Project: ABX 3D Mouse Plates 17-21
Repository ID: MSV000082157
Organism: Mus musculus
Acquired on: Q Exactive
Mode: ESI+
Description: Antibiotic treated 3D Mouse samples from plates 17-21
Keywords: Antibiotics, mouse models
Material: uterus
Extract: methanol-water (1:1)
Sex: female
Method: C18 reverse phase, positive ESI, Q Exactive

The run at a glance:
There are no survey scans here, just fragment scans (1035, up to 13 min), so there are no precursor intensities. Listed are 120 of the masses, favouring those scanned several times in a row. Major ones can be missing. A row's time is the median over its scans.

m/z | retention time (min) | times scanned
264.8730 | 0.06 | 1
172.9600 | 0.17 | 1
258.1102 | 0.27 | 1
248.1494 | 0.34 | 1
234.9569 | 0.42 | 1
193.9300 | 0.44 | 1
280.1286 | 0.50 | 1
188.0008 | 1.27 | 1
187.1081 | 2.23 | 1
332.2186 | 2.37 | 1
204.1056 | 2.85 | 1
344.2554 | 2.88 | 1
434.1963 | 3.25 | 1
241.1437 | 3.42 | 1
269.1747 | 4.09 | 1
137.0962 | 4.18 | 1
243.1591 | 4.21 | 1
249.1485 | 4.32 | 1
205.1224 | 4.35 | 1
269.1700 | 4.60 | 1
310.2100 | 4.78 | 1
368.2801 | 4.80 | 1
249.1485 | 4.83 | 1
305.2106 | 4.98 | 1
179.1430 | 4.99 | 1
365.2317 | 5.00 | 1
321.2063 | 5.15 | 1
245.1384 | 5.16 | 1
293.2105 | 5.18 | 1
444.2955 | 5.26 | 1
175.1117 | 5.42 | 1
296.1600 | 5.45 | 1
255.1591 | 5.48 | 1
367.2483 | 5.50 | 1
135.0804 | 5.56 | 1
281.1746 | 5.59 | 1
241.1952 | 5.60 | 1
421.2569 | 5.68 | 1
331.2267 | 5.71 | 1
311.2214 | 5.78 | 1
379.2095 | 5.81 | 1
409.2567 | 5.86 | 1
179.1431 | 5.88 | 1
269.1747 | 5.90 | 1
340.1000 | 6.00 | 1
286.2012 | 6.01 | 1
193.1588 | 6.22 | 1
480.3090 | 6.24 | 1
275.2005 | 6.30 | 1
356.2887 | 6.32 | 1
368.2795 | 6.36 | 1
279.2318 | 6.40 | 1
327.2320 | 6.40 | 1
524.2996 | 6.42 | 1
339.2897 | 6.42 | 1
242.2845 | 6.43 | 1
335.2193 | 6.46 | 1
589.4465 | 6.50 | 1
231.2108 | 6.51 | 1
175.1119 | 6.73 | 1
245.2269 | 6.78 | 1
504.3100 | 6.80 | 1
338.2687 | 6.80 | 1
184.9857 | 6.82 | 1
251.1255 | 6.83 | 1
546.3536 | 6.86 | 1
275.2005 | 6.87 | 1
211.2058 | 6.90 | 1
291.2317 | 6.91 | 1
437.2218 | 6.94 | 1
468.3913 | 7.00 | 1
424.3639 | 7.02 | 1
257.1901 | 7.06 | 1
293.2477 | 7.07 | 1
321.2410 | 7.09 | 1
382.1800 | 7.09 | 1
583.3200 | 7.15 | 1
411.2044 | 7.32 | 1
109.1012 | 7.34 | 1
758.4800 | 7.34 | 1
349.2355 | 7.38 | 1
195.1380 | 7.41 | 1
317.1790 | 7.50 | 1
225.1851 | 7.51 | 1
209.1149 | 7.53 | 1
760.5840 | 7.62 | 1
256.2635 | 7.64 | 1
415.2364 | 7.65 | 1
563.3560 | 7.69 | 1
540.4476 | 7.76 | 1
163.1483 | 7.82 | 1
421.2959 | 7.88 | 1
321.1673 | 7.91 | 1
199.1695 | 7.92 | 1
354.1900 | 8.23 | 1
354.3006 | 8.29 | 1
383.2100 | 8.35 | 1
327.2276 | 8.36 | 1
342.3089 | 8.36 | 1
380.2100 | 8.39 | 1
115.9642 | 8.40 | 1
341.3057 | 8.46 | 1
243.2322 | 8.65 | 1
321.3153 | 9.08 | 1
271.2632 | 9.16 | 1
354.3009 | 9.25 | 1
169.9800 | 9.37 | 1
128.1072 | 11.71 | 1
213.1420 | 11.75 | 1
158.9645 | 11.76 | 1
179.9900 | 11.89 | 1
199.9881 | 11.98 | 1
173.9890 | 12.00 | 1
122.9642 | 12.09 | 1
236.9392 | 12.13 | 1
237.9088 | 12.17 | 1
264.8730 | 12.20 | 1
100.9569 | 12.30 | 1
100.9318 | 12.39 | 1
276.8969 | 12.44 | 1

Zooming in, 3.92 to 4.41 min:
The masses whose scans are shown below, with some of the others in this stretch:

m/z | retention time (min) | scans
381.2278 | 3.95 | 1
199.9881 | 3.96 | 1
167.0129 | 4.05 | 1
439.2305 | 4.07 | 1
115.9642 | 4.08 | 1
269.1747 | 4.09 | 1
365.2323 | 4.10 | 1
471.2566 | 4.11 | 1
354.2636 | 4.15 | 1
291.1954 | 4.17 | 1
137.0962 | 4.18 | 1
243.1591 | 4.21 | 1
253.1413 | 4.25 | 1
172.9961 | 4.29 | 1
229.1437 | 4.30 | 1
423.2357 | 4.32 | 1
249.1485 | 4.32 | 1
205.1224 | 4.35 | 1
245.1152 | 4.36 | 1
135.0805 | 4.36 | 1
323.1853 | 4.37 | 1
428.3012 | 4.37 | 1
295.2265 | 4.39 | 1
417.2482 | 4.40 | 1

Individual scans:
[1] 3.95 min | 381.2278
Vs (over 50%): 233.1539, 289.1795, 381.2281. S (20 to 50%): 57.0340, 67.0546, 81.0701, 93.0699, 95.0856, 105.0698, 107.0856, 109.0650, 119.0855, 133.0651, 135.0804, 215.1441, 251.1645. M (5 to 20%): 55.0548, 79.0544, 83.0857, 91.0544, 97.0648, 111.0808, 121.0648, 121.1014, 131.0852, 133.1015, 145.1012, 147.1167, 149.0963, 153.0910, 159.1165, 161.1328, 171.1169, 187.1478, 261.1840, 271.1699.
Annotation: Tentative composition C21H33O6+.
Peak formulas, by exact mass:
- m/z 55.0548 C4H7+
- m/z 57.0340 C3H5O+
- m/z 67.0546 C5H7+
- m/z 79.0544 C6H7+
- m/z 81.0701 C6H9+
- m/z 83.0857 C6H11+
- m/z 91.0544 C7H7+
- m/z 93.0699 C7H9+
- m/z 95.0856 C7H11+
- m/z 97.0648 C6H9O+
- m/z 105.0698 C8H9+
- m/z 107.0856 C8H11+
- m/z 109.0650 C7H9O+
- m/z 111.0808 C7H11O+
- m/z 119.0855 C9H11+
- m/z 121.0648 C8H9O+
- m/z 121.1014 C9H13+
- m/z 131.0852 C10H11+
- m/z 133.0651 C9H9O+
- m/z 133.1015 C10H13+
- m/z 135.0804 C9H11O+
- m/z 145.1012 C11H13+
- m/z 147.1167 C11H15+
- m/z 149.0963 C10H13O+
- m/z 153.0910 C9H13O2+
- m/z 159.1165 C12H15+
- m/z 161.1328 C12H17+
- m/z 171.1169 C13H15+
- m/z 187.1478 C14H19+ (C7H14O6 lost)
- m/z 215.1441 C15H19O+ (C6H14O5 lost)
- m/z 233.1539 C15H21O2+ (C6H12O4 lost)
- m/z 251.1645 C15H23O3+ (C6H10O3 lost)
- m/z 271.1699 C18H23O2+
- m/z 289.1795 C18H25O3+ (C3H8O3 lost)
- m/z 381.2281 C21H33O6+ (precursor)

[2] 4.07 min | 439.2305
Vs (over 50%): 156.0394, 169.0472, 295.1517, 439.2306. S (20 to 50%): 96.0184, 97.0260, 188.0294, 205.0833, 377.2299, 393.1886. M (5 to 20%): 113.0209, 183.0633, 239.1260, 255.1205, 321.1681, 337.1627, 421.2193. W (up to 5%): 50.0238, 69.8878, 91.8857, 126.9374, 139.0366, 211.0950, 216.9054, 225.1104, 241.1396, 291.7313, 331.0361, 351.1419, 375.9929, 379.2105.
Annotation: C21H36NaO8+; most likely C21H36O8 as [M+Na]+. No structure assigned.
Peak formulas, by exact mass:
- m/z 97.0260 C3H6NaO2+
- m/z 113.0209 C3H6NaO3+
- m/z 139.0366 C5H8NaO3+
- m/z 169.0472 C6H10NaO4+
- m/z 183.0633 C7H12NaO4+
- m/z 205.0833 C10H14NaO3+
- m/z 211.0950 C9H16NaO4+
- m/z 225.1104 C10H18NaO4+
- m/z 239.1260 C11H20NaO4+
- m/z 255.1205 C11H20NaO5+ (C10H16O3 lost)
- m/z 295.1517 C14H24NaO5+ (C7H12O3 lost)
- m/z 321.1681 C16H26NaO5+ (C5H10O3 lost)
- m/z 337.1627 C16H26NaO6+ (C5H10O2 lost)
- m/z 351.1419 C16H24NaO7+ (C5H12O lost)
- m/z 377.2299 C20H34NaO5+ (CH2O3 lost)
- m/z 379.2105 C19H32NaO6+ (C2H4O2 lost)
- m/z 393.1886 C19H30NaO7+ (C2H6O lost)
- m/z 421.2193 C21H34NaO7+ (H2O lost)
- m/z 439.2306 C21H36NaO8+ (precursor)

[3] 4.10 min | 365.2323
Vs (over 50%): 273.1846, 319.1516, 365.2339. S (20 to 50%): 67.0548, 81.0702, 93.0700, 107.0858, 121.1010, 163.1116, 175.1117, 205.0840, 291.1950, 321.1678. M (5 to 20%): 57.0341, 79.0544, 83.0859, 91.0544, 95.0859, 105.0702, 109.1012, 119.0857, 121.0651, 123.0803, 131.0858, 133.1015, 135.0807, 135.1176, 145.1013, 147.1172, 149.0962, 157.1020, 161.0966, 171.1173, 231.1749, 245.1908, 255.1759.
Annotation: Tentative composition C21H33O5+.
Peak formulas, by exact mass:
- m/z 57.0341 C3H5O+
- m/z 67.0548 C5H7+
- m/z 79.0544 C6H7+
- m/z 81.0702 C6H9+
- m/z 83.0859 C6H11+
- m/z 91.0544 C7H7+
- m/z 93.0700 C7H9+
- m/z 95.0859 C7H11+
- m/z 105.0702 C8H9+
- m/z 107.0858 C8H11+
- m/z 109.1012 C8H13+
- m/z 119.0857 C9H11+
- m/z 121.0651 C8H9O+
- m/z 121.1010 C9H13+
- m/z 123.0803 C8H11O+
- m/z 131.0858 C10H11+
- m/z 133.1015 C10H13+
- m/z 135.0807 C9H11O+
- m/z 135.1176 C10H15+
- m/z 145.1013 C11H13+
- m/z 147.1172 C11H15+
- m/z 149.0962 C10H13O+
- m/z 157.1020 C12H13+
- m/z 161.0966 C11H13O+
- m/z 163.1116 C11H15O+
- m/z 171.1173 C13H15+ (C8H18O5 lost)
- m/z 175.1117 C12H15O+ (C9H18O4 lost)
- m/z 231.1749 C16H23O+ (C5H10O4 lost)
- m/z 245.1908 C17H25O+ (C4H8O4 lost)
- m/z 273.1846 C18H25O2+ (C3H8O3 lost)
- m/z 291.1950 C18H27O3+ (C3H6O2 lost)
- m/z 365.2339 C21H33O5+ (precursor)

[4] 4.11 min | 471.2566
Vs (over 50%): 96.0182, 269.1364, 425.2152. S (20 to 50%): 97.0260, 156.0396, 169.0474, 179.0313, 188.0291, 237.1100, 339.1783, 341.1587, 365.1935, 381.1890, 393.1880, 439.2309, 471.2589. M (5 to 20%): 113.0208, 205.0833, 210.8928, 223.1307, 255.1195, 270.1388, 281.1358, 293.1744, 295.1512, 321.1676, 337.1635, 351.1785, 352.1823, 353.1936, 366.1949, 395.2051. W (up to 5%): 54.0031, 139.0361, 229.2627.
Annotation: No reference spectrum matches. Formula candidates: C22H40NaO9+, score 0.29. Mass differences fit CH4O to 439.2309, C2H6O to 425.2152.

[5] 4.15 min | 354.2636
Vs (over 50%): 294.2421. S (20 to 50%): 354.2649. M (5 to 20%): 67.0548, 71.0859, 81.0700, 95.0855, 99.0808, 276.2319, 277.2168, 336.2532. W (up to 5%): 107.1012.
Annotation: The ion is C20H36NO4+.
Peak formulas, by exact mass:
- m/z 67.0548 C5H7+
- m/z 71.0859 C5H11+
- m/z 81.0700 C6H9+
- m/z 95.0855 C7H11+
- m/z 99.0808 C6H11O+
- m/z 276.2319 C18H30NO+ (C2H6O3 lost)
- m/z 277.2168 C18H29O2+ (C2H7NO2 lost)
- m/z 294.2421 C18H32NO2+ (C2H4O2 lost)
- m/z 336.2532 C20H34NO3+ (H2O lost)
- m/z 354.2649 C20H36NO4+ (precursor)

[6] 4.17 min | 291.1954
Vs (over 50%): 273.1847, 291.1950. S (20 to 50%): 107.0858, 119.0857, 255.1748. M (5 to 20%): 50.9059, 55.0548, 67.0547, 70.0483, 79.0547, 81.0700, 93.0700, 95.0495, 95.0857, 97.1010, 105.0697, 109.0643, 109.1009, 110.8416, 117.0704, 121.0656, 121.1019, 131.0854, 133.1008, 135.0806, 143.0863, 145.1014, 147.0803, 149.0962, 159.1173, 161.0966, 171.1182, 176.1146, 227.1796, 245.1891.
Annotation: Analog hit: FA 18:2;O3 | [M+H-2H2O]+ | delta -2.0157 | -H2. That gives C18H27O3+. Treat the relationship as a lead only.
Peak formulas, by exact mass:
- m/z 55.0548 C4H7+
- m/z 67.0547 C5H7+
- m/z 79.0547 C6H7+
- m/z 81.0700 C6H9+
- m/z 93.0700 C7H9+ (C11H18O3 lost)
- m/z 95.0495 C6H7O+ (C12H20O2 lost)
- m/z 95.0857 C7H11+ (C11H16O3 lost)
- m/z 97.1010 C7H13+ (C11H14O3 lost)
- m/z 105.0697 C8H9+ (C10H18O3 lost)
- m/z 107.0858 C8H11+ (C10H16O3 lost)
- m/z 109.0643 C7H9O+ (C11H18O2 lost)
- m/z 109.1009 C8H13+ (C10H14O3 lost)
- m/z 117.0704 C9H9+ (C9H18O3 lost)
- m/z 119.0857 C9H11+ (C9H16O3 lost)
- m/z 121.0656 C8H9O+ (C10H18O2 lost)
- m/z 121.1019 C9H13+ (C9H14O3 lost)
- m/z 131.0854 C10H11+ (C8H16O3 lost)
- m/z 133.1008 C10H13+ (C8H14O3 lost)
- m/z 135.0806 C9H11O+ (C9H16O2 lost)
- m/z 143.0863 C11H11+ (C7H16O3 lost)
- m/z 145.1014 C11H13+ (C7H14O3 lost)
- m/z 147.0803 C10H11O+ (C8H16O2 lost)
- m/z 149.0962 C10H13O+ (C8H14O2 lost)
- m/z 159.1173 C12H15+ (C6H12O3 lost)
- m/z 161.0966 C11H13O+ (C7H14O2 lost)
- m/z 227.1796 C17H23+ (CH2O2 + H2O lost)
- m/z 255.1748 C18H23O+ (2 H2O lost)
- m/z 273.1847 C18H25O2+ (H2O lost)
- m/z 291.1950 C18H27O3+ (precursor)

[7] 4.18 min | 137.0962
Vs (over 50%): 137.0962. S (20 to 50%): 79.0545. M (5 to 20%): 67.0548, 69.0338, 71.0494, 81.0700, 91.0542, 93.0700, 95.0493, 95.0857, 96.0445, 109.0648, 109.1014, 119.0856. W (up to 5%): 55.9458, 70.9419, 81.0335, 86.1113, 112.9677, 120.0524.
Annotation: The ion is C9H13O+.
Peak formulas, by exact mass:
- m/z 67.0548 C5H7+ (C4H6O lost)
- m/z 69.0338 C4H5O+ (C5H8 lost)
- m/z 71.0494 C4H7O+ (C5H6 lost)
- m/z 79.0545 C6H7+ (C3H6O lost)
- m/z 81.0335 C5H5O+ (C4H8 lost)
- m/z 81.0700 C6H9+ (C3H4O lost)
- m/z 91.0542 C7H7+ (C2H6O lost)
- m/z 93.0700 C7H9+ (C2H4O lost)
- m/z 95.0493 C6H7O+ (C3H6 lost)
- m/z 95.0857 C7H11+ (C2H2O lost)
- m/z 109.0648 C7H9O+ (C2H4 lost)
- m/z 109.1014 C8H13+ (CO lost)
- m/z 119.0856 C9H11+ (H2O lost)
- m/z 137.0962 C9H13O+ (precursor)

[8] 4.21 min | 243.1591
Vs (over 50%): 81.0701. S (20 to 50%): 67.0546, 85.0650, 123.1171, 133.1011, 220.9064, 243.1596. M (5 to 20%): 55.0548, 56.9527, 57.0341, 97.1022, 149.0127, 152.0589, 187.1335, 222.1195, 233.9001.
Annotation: The ion is C13H23O4+.
Peak formulas, by exact mass:
- m/z 55.0548 C4H7+ (C9H16O4 lost)
- m/z 57.0341 C3H5O+ (C10H18O3 lost)
- m/z 67.0546 C5H7+ (C8H16O4 lost)
- m/z 81.0701 C6H9+ (C7H14O4 lost)
- m/z 85.0650 C5H9O+ (C8H14O3 lost)
- m/z 97.1022 C7H13+ (C6H10O4 lost)
- m/z 123.1171 C9H15+ (C4H8O4 lost)
- m/z 133.1011 C10H13+
- m/z 187.1335 C10H19O3+ (C3H4O lost)
- m/z 243.1596 C13H23O4+ (precursor)
Structure candidates for C13H22O4 [M+H]+, most likely first:
- O=C(CCCCCCCC1CO1)OCC1CO1 (in silico): 0.08
- none of these: 0.92

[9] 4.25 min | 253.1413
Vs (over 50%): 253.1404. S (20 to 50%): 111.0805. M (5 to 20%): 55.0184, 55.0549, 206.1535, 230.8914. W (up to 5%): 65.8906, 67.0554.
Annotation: C12H22NaO4+; most likely C12H22O4 as [M+Na]+. No structure assigned.
Peak formulas, by exact mass:
- m/z 55.0184 C3H3O+ (C9H19NaO3 lost)
- m/z 55.0549 C4H7+ (C8H15NaO4 lost)
- m/z 111.0805 C7H11O+ (C5H11NaO3 lost)
- m/z 253.1404 C12H22NaO4+ (precursor)

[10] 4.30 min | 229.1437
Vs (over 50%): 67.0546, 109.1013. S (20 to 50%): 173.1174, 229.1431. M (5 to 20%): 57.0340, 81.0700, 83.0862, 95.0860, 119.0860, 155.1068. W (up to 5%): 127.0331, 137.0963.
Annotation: C12H21O4+; most likely C12H20O4 as [M+H]+. No structure assigned.
Peak formulas, by exact mass:
- m/z 57.0340 C3H5O+ (C9H16O3 lost)
- m/z 67.0546 C5H7+ (C7H14O4 lost)
- m/z 81.0700 C6H9+ (C6H12O4 lost)
- m/z 83.0862 C6H11+ (C6H10O4 lost)
- m/z 95.0860 C7H11+ (C5H10O4 lost)
- m/z 109.1013 C8H13+ (C4H8O4 lost)
- m/z 119.0860 C9H11+
- m/z 155.1068 C9H15O2+ (C3H6O2 lost)
- m/z 173.1174 C9H17O3+ (C3H4O lost)
- m/z 229.1431 C12H21O4+ (precursor)

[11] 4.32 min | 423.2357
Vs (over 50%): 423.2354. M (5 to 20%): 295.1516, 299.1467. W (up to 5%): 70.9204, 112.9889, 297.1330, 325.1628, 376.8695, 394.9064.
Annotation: Tentative composition C21H36NaO7+.
Peak formulas, by exact mass:
- m/z 295.1516 C14H24NaO5+ (C7H12O2 lost)
- m/z 297.1330 C15H21O6+
- m/z 299.1467 C13H24NaO6+ (C8H12O lost)
- m/z 325.1628 C15H26NaO6+ (C6H10O lost)
- m/z 423.2354 C21H36NaO7+ (precursor)

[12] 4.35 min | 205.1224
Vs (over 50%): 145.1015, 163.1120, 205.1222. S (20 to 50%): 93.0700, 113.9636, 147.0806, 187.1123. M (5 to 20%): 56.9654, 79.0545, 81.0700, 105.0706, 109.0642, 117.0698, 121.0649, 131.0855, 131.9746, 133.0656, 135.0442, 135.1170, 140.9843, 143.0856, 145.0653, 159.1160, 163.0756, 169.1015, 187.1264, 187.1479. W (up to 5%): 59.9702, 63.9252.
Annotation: The ion is C13H17O2+.
Peak formulas, by exact mass:
- m/z 79.0545 C6H7+ (C7H10O2 lost)
- m/z 81.0700 C6H9+ (C7H8O2 lost)
- m/z 93.0700 C7H9+ (C6H8O2 lost)
- m/z 105.0706 C8H9+ (C5H8O2 lost)
- m/z 109.0642 C7H9O+ (C6H8O lost)
- m/z 117.0698 C9H9+ (C4H8O2 lost)
- m/z 121.0649 C8H9O+ (C5H8O lost)
- m/z 131.0855 C10H11+ (C3H6O2 lost)
- m/z 133.0656 C9H9O+ (C4H8O lost)
- m/z 135.0442 C8H7O2+ (C5H10 lost)
- m/z 135.1170 C10H15+ (C3H2O2 lost)
- m/z 143.0856 C11H11+ (C2H6O2 lost)
- m/z 145.0653 C10H9O+ (C3H8O lost)
- m/z 145.1015 C11H13+ (C2H4O2 lost)
- m/z 147.0806 C10H11O+ (C3H6O lost)
- m/z 163.0756 C10H11O2+ (C3H6 lost)
- m/z 163.1120 C11H15O+ (C2H2O lost)
- m/z 169.1015 C13H13+ (2 H2O lost)
- m/z 187.1123 C13H15O+ (H2O lost)
- m/z 205.1222 C13H17O2+ (precursor)

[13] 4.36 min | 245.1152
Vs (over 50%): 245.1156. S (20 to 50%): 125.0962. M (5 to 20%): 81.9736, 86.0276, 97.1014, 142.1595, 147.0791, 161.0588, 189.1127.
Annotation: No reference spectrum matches. No confident formula. Fragments with one fitting formula: 125.0962 C8H13O+, 97.1014 C7H13+.

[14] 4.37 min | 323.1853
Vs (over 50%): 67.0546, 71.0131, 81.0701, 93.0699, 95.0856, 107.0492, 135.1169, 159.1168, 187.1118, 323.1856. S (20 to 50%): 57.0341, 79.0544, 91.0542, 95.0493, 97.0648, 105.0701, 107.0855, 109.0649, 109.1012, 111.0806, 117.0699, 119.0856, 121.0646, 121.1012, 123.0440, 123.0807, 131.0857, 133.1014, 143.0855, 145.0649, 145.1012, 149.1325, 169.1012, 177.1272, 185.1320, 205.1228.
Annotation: The ion is C18H27O5+.
Peak formulas, by exact mass:
- m/z 57.0341 C3H5O+
- m/z 67.0546 C5H7+
- m/z 71.0131 C3H3O2+
- m/z 79.0544 C6H7+
- m/z 81.0701 C6H9+
- m/z 91.0542 C7H7+
- m/z 93.0699 C7H9+
- m/z 95.0493 C6H7O+
- m/z 95.0856 C7H11+
- m/z 97.0648 C6H9O+
- m/z 105.0701 C8H9+
- m/z 107.0492 C7H7O+
- m/z 107.0855 C8H11+
- m/z 109.0649 C7H9O+
- m/z 109.1012 C8H13+
- m/z 111.0806 C7H11O+
- m/z 117.0699 C9H9+
- m/z 119.0856 C9H11+
- m/z 121.0646 C8H9O+
- m/z 121.1012 C9H13+
- m/z 123.0440 C7H7O2+
- m/z 123.0807 C8H11O+
- m/z 131.0857 C10H11+ (C8H16O5 lost)
- m/z 133.1014 C10H13+ (C8H14O5 lost)
- m/z 135.1169 C10H15+ (C8H12O5 lost)
- m/z 143.0855 C11H11+ (C7H16O5 lost)
- m/z 145.0649 C10H9O+ (C8H18O4 lost)
- m/z 145.1012 C11H13+ (C7H14O5 lost)
- m/z 149.1325 C11H17+ (C7H10O5 lost)
- m/z 159.1168 C12H15+ (C6H12O5 lost)
- m/z 169.1012 C13H13+
- m/z 177.1272 C12H17O+ (C6H10O4 lost)
- m/z 185.1320 C14H17+ (C4H10O5 lost)
- m/z 187.1118 C13H15O+ (C5H12O4 lost)
- m/z 205.1228 C13H17O2+ (C5H10O3 lost)
- m/z 323.1856 C18H27O5+ (precursor)

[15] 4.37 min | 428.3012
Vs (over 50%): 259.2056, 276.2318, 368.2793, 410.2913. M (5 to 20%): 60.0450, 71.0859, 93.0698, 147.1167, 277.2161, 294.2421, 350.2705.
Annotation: The ion is C23H42NO6+.
Peak formulas, by exact mass:
- m/z 60.0450 C2H6NO+
- m/z 71.0859 C5H11+
- m/z 93.0698 C7H9+
- m/z 147.1167 C11H15+
- m/z 276.2318 C18H30NO+ (C5H12O5 lost)
- m/z 277.2161 C18H29O2+ (C5H13NO4 lost)
- m/z 294.2421 C18H32NO2+ (C5H10O4 lost)
- m/z 350.2705 C21H36NO3+ (C2H6O3 lost)
- m/z 368.2793 C21H38NO4+ (C2H4O2 lost)
- m/z 410.2913 C23H40NO5+ (H2O lost)

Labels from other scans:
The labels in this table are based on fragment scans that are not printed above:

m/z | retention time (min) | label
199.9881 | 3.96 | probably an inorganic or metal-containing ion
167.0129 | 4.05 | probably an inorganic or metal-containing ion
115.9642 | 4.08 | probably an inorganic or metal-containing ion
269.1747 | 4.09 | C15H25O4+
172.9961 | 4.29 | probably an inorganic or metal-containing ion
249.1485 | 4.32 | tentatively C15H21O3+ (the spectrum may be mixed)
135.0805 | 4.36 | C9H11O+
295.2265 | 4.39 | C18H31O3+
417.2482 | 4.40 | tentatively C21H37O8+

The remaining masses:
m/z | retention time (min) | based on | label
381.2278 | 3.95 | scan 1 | tentatively C21H33O6+
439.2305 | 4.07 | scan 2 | probably C21H36O8 [M+Na]+
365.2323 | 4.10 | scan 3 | tentatively C21H33O5+
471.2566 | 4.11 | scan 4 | unlabelled
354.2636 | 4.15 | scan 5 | C20H36NO4+
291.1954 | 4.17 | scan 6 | C18H27O3+
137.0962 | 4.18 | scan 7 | C9H13O+
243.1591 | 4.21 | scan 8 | C13H23O4+
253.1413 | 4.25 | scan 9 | probably C12H22O4 [M+Na]+
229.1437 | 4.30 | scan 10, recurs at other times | probably C12H20O4 [M+H]+ (perhaps background, or a peak's tail)
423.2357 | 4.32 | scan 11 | tentatively C21H36NaO7+
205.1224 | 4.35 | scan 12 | C13H17O2+
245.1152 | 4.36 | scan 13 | unlabelled
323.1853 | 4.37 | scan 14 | C18H27O5+
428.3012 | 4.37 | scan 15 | C23H42NO6+